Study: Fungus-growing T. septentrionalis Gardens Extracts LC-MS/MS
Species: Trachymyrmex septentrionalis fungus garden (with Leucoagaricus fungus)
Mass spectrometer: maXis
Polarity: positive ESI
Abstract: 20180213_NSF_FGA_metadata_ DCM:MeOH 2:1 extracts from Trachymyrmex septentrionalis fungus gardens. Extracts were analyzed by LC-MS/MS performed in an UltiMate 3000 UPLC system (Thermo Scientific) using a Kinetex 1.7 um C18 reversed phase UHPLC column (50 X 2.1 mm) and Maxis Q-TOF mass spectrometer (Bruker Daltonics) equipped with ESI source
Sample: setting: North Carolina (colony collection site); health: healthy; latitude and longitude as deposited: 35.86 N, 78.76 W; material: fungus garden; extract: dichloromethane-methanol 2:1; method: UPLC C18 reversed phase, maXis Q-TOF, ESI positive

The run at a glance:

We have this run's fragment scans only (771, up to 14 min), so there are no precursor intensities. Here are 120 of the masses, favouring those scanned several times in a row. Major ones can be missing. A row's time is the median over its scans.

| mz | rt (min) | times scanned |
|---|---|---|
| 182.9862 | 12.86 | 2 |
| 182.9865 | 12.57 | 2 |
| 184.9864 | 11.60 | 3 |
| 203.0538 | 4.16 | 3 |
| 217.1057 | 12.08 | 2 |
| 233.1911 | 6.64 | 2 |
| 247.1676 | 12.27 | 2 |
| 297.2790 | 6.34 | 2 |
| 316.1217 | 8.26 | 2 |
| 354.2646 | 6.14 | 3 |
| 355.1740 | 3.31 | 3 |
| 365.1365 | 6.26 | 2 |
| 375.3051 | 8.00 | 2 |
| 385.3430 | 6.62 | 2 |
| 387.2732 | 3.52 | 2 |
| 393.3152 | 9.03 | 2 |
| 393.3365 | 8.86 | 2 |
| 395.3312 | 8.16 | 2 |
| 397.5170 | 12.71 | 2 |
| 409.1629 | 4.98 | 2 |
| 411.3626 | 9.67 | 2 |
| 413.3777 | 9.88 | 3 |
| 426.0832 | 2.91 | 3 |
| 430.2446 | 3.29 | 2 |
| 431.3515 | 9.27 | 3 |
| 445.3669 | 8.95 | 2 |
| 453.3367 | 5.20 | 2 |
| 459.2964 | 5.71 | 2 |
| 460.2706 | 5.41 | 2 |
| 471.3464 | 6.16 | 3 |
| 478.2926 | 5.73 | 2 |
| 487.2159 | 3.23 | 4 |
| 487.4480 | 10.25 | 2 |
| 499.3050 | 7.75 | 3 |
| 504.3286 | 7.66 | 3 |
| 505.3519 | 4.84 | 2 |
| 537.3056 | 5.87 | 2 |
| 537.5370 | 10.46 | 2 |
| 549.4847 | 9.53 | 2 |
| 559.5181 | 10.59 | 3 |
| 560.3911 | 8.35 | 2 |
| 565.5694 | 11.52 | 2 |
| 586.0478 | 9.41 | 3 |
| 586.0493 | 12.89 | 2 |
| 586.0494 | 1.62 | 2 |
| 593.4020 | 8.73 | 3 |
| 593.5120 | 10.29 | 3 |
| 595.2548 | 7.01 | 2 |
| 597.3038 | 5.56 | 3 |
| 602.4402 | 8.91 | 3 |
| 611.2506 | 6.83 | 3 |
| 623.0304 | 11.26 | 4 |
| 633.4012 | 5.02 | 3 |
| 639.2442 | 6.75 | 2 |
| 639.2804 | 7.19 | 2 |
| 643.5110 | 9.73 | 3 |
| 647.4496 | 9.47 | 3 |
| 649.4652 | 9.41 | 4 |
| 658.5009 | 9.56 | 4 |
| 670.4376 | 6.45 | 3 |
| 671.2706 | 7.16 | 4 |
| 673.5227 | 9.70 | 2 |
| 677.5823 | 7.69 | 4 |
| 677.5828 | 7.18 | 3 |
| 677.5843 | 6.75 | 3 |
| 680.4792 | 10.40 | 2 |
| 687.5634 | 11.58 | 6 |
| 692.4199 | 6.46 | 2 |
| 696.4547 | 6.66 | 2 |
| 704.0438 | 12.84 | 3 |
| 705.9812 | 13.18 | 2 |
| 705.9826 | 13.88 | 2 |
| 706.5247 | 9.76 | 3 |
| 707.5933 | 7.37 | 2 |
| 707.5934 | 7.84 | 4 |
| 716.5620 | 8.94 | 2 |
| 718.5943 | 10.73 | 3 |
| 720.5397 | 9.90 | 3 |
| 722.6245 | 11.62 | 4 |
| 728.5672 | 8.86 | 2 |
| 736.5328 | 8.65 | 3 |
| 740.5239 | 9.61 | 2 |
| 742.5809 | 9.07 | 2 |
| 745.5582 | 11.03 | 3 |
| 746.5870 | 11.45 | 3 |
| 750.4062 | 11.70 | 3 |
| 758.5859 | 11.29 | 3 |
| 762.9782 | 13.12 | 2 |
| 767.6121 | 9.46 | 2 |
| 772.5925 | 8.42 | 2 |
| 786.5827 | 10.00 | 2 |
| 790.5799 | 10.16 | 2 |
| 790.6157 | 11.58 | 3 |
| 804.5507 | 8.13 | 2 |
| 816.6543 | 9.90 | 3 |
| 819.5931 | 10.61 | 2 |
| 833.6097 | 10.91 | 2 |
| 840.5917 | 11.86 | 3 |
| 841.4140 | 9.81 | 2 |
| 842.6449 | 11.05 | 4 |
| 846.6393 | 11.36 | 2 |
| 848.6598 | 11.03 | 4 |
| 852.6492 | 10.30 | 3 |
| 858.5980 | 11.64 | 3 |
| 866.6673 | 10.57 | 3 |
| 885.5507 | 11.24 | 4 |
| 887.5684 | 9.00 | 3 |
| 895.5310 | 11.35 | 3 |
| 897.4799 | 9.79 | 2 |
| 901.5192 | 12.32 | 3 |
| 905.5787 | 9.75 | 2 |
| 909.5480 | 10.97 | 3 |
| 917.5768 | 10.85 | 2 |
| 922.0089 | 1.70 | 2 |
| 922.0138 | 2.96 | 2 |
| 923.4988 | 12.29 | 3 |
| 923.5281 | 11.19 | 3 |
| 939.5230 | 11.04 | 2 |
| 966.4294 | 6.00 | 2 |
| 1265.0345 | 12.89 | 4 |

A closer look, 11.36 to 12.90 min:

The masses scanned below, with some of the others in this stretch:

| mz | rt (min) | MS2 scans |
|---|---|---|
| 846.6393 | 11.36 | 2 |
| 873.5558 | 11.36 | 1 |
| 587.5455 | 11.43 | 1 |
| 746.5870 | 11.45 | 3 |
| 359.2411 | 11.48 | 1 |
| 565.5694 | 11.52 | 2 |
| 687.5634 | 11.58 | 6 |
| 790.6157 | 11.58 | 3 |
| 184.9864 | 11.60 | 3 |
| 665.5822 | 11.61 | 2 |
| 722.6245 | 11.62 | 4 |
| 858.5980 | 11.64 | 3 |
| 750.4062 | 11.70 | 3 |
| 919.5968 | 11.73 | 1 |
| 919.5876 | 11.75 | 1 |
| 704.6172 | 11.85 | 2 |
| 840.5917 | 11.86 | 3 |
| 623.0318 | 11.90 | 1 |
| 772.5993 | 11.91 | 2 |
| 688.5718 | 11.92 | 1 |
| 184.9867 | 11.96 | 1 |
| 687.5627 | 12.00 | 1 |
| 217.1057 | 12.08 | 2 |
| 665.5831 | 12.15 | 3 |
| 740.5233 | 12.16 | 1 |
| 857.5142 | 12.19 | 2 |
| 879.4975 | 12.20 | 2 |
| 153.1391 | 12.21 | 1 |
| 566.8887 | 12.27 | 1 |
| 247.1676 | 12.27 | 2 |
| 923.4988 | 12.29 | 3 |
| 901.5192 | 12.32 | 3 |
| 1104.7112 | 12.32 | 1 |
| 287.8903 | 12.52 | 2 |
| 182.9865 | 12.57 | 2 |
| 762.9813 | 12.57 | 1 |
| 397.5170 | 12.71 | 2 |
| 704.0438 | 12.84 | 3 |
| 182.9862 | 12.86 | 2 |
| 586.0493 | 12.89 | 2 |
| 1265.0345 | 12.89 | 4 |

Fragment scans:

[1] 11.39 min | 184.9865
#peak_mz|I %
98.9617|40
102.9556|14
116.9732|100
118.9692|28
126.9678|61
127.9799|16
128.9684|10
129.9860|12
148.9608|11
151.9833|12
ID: Likely inorganic or metal-containing ion. Confidence 0.80.

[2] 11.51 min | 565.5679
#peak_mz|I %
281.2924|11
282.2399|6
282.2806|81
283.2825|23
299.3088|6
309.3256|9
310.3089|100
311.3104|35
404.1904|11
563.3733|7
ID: Likely N-[2-(hexadecanoylamino)ethyl]octadecanamide, CCCCCCCCCCCCCCCCCC(=O)NCCNC(=O)CCCCCCCCCCCCCCC or a close isomer (C36H72N2O2, [M+H]+). Confidence 0.74. Class: Fatty Acyls. This scan alone may not settle the call.
Peak assignments: 310.3089 C20H40NO+; 309.3256 C20H41N2+; 282.2806 C18H36NO+

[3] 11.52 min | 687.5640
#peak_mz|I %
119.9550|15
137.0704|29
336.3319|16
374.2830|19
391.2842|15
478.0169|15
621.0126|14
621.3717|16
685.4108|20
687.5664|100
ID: Best ion formula, uncertain: C40H76N2NaO5+. This ion alone may not settle the call.

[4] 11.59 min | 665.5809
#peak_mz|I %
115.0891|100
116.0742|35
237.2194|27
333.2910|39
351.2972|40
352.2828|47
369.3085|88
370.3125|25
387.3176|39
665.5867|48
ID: C40H77N2O5+; most likely C40H76N2O5 as [M+H]+. No structure assigned.

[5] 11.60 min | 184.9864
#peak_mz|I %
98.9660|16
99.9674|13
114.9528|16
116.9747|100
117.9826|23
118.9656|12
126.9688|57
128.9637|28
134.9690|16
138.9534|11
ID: Likely inorganic or metal-containing ion. Confidence 0.80.

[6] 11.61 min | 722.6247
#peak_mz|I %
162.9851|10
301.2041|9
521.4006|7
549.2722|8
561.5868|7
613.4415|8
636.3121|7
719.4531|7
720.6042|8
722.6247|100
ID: Best ion formula, uncertain: C42H85NNaO6+. This ion alone may not settle the call.

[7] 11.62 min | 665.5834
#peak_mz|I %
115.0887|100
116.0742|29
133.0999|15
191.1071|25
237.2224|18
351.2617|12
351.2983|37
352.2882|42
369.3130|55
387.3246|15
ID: Best ion formula, uncertain: C40H77N2O5+. Confidence 0.60. Class: Carboxylic acids and derivatives.
Candidates for C40H76N2O5 [M+H]+, with the chance of each: CCCCCCCCCCCCCC(CC(=O)NC(CCCN)C(=O)O)OC(=O)CCCCCCCCCC1CC1CCCCCC: 0.18; CCCCCCCCCC=CCCCCCCCC(=O)OC(CCCCCCCC)CCCCCCC(=O)NC(CCCN)C(=O)O: 0.10; something else: 0.72
Peak assignments: 387.3246 C21H43N2O4+; 369.3130 C21H41N2O3+; 352.2882 C24H36N2+•; 351.2983 C21H39N2O2+; 351.2617 C20H35N2O3+; 237.2224 C16H29O+; 191.1071 C12H15O2+

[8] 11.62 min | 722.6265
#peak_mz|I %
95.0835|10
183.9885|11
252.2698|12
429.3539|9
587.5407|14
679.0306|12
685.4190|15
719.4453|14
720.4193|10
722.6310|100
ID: Best ion formula, uncertain: C42H85NNaO6+. This ion alone may not settle the call.

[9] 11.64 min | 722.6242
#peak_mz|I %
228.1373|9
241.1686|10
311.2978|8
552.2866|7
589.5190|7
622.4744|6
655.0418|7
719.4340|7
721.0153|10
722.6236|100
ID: Best ion formula, uncertain: C42H85NNaO6+. This ion alone may not settle the call.

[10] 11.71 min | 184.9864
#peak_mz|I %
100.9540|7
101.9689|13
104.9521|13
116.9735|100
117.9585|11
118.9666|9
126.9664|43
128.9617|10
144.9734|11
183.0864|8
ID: Likely inorganic or metal-containing ion. Confidence 0.80.

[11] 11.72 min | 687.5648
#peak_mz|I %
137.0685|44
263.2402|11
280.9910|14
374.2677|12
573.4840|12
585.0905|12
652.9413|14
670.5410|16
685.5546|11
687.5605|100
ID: Mass differences fit NH3 to 670.5410. No formula scored well. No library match.

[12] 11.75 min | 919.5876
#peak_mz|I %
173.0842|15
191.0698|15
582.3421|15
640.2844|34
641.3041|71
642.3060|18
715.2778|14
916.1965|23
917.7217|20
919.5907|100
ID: No formula scored well. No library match.

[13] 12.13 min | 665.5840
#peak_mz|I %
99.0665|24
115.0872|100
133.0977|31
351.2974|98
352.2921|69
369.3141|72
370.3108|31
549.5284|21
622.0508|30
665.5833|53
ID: Best ion formula, uncertain: C40H77N2O5+.

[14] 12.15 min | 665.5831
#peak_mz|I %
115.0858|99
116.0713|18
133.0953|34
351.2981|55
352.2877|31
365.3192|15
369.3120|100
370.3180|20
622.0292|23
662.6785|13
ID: Best ion formula, uncertain: C40H77N2O5+. Confidence 0.83. Class: Carboxylic acids and derivatives.
Candidates for C40H76N2O5 [M+H]+, with the chance of each: CCCCCCCCCC=CCCCCCCCC(=O)OC(CCCCCCCC)CCCCCCC(=O)NC(CCCN)C(=O)O: 0.14; CCCCCCCCCCCCCC(CC(=O)NC(CCCN)C(=O)O)OC(=O)CCCCCCCCCC1CC1CCCCCC: 0.12; CCCCCCC1CC1CCCCCCCCCC(=O)OCCCCCCCCCCCCCCCC(=O)NC(CCCN)C(=O)O: 0.03; something else: 0.71
Peak assignments: 369.3120 C21H41N2O3+; 116.0713 C5H10NO2+; 115.0858 C5H11N2O+

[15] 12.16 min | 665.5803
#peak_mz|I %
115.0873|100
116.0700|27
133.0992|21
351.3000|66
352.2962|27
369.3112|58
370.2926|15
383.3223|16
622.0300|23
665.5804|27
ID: Best ion formula, uncertain: C40H77N2O5+. Confidence 0.78. Class: Carboxylic acids and derivatives.
Candidates for C40H76N2O5 [M+H]+, with the chance of each: CCCCCCCCCCCCCC(CC(=O)NC(CCCN)C(=O)O)OC(=O)CCCCCCCCCC1CC1CCCCCC: 0.14; CCCCCCCCCC=CCCCCCCCC(=O)OC(CCCCCCCC)CCCCCCC(=O)NC(CCCN)C(=O)O: 0.09; CCCCCCCCC=CCCCC(CCCCCCCC(=O)NC(CCCN)C(=O)O)OC(=O)CCCCCCCCCCCC: 0.03; something else: 0.74
Peak assignments: 665.5804 C40H77N2O5+ precursor; 370.2926 C21H40NO4+; 369.3112 C21H41N2O3+; 351.3000 C21H39N2O2+; 116.0700 C5H10NO2+; 115.0873 C5H11N2O+

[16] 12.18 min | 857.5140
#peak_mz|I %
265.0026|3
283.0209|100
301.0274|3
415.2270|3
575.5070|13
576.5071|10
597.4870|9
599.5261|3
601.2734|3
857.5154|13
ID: C43H79NaO13P+; most likely C43H79O13P as [M+Na]+. No structure assigned. Confidence 0.94.
Peak assignments: 857.5154 C43H79NaO13P+ precursor; 575.5070 C37H67O4+

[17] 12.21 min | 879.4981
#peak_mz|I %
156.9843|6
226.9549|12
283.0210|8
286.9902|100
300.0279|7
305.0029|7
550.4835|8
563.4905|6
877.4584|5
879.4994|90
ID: Comes out with scan 16, and together they fit one molecule, C43H79O13P, as [M+Na]+ there and [M+2Na-H]+ here. Without that clue: Best ion formula, uncertain: C45H77NaO13P+. Confidence 0.62. Class: Glycerophospholipids.
Peak assignments: 879.4994 C45H77NaO13P+ precursor; 305.0029 C8H11NaO9P+; 226.9549 C2H5NaO9P+

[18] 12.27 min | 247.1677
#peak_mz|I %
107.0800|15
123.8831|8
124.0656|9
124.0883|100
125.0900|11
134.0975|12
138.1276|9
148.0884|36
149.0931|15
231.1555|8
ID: Ion formula C16H23O2+; adduct and structure open. This scan alone may not settle the call. Confidence 0.92.
Peak assignments: 148.0884 C10H12O+•

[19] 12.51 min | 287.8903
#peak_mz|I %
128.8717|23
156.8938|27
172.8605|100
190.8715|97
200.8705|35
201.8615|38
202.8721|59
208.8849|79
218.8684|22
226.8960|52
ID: Best ion formula, uncertain: C4H5Cl2KNO5S+. This scan alone may not settle the call. Much of the strong signal is not assigned to this ion.

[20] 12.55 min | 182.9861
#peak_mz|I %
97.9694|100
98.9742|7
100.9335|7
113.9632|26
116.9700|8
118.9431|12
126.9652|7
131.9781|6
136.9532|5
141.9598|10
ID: Likely inorganic or metal-containing ion. Confidence 0.80.

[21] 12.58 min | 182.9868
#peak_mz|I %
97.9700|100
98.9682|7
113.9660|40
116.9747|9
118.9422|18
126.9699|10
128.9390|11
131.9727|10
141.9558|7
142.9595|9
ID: Likely inorganic or metal-containing ion. Confidence 0.80.

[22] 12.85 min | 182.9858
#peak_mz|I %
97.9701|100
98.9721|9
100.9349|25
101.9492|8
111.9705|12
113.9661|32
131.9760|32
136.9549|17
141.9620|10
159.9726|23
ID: Likely inorganic or metal-containing ion. Confidence 0.80.

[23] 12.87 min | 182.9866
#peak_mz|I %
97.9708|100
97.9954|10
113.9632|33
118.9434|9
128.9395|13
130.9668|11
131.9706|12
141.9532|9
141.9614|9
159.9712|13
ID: Likely inorganic or metal-containing ion. Confidence 0.80.

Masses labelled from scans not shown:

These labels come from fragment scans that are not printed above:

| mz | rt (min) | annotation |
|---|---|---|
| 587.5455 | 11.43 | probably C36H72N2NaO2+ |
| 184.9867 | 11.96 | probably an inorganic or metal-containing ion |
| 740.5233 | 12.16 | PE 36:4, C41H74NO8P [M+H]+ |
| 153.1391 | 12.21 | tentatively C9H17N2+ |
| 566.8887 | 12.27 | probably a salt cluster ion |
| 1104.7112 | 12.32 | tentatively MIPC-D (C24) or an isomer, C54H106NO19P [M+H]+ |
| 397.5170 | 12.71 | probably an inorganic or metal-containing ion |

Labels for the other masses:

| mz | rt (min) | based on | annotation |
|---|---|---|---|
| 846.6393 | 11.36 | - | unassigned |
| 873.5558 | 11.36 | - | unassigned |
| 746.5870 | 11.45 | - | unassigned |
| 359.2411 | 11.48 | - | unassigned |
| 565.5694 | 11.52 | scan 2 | likely N-[2-(hexadecanoylamino)ethyl]octadecanamide or an isomer, C36H72N2O2 [M+H]+, usually a lab contaminant |
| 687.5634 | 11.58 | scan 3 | tentatively C40H76N2NaO5+ |
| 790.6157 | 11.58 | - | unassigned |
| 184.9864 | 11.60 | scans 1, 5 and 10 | probably an inorganic or metal-containing ion |
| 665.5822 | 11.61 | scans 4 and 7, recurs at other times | probably C40H76N2O5 [M+H]+ (perhaps background, or a peak's tail) |
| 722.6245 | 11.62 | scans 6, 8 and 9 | tentatively C42H85NNaO6+ |
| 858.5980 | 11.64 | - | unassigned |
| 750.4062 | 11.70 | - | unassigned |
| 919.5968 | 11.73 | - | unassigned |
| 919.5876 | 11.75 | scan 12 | unassigned |
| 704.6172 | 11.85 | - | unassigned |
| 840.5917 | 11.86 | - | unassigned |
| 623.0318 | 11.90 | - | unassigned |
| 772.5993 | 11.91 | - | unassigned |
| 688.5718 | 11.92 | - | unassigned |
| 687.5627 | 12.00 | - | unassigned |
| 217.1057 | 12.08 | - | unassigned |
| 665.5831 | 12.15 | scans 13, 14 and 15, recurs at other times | tentatively C40H77N2O5+ (perhaps background, or a peak's tail) |
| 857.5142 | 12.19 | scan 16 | probably C43H79O13P [M+Na]+ |
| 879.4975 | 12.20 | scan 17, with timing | tentatively C45H77NaO13P+, though it may just be [M+2Na-H]+ of the molecule that gives 857.5142 (C43H79O13P) |
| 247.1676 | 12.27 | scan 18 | probably C16H23O2+ |
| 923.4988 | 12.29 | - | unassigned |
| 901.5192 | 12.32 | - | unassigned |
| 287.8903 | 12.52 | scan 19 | tentatively C4H5Cl2KNO5S+ (the spectrum may be mixed) |
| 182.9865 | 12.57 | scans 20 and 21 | probably an inorganic or metal-containing ion |
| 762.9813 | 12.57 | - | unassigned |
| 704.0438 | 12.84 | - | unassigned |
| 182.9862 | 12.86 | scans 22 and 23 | probably an inorganic or metal-containing ion |
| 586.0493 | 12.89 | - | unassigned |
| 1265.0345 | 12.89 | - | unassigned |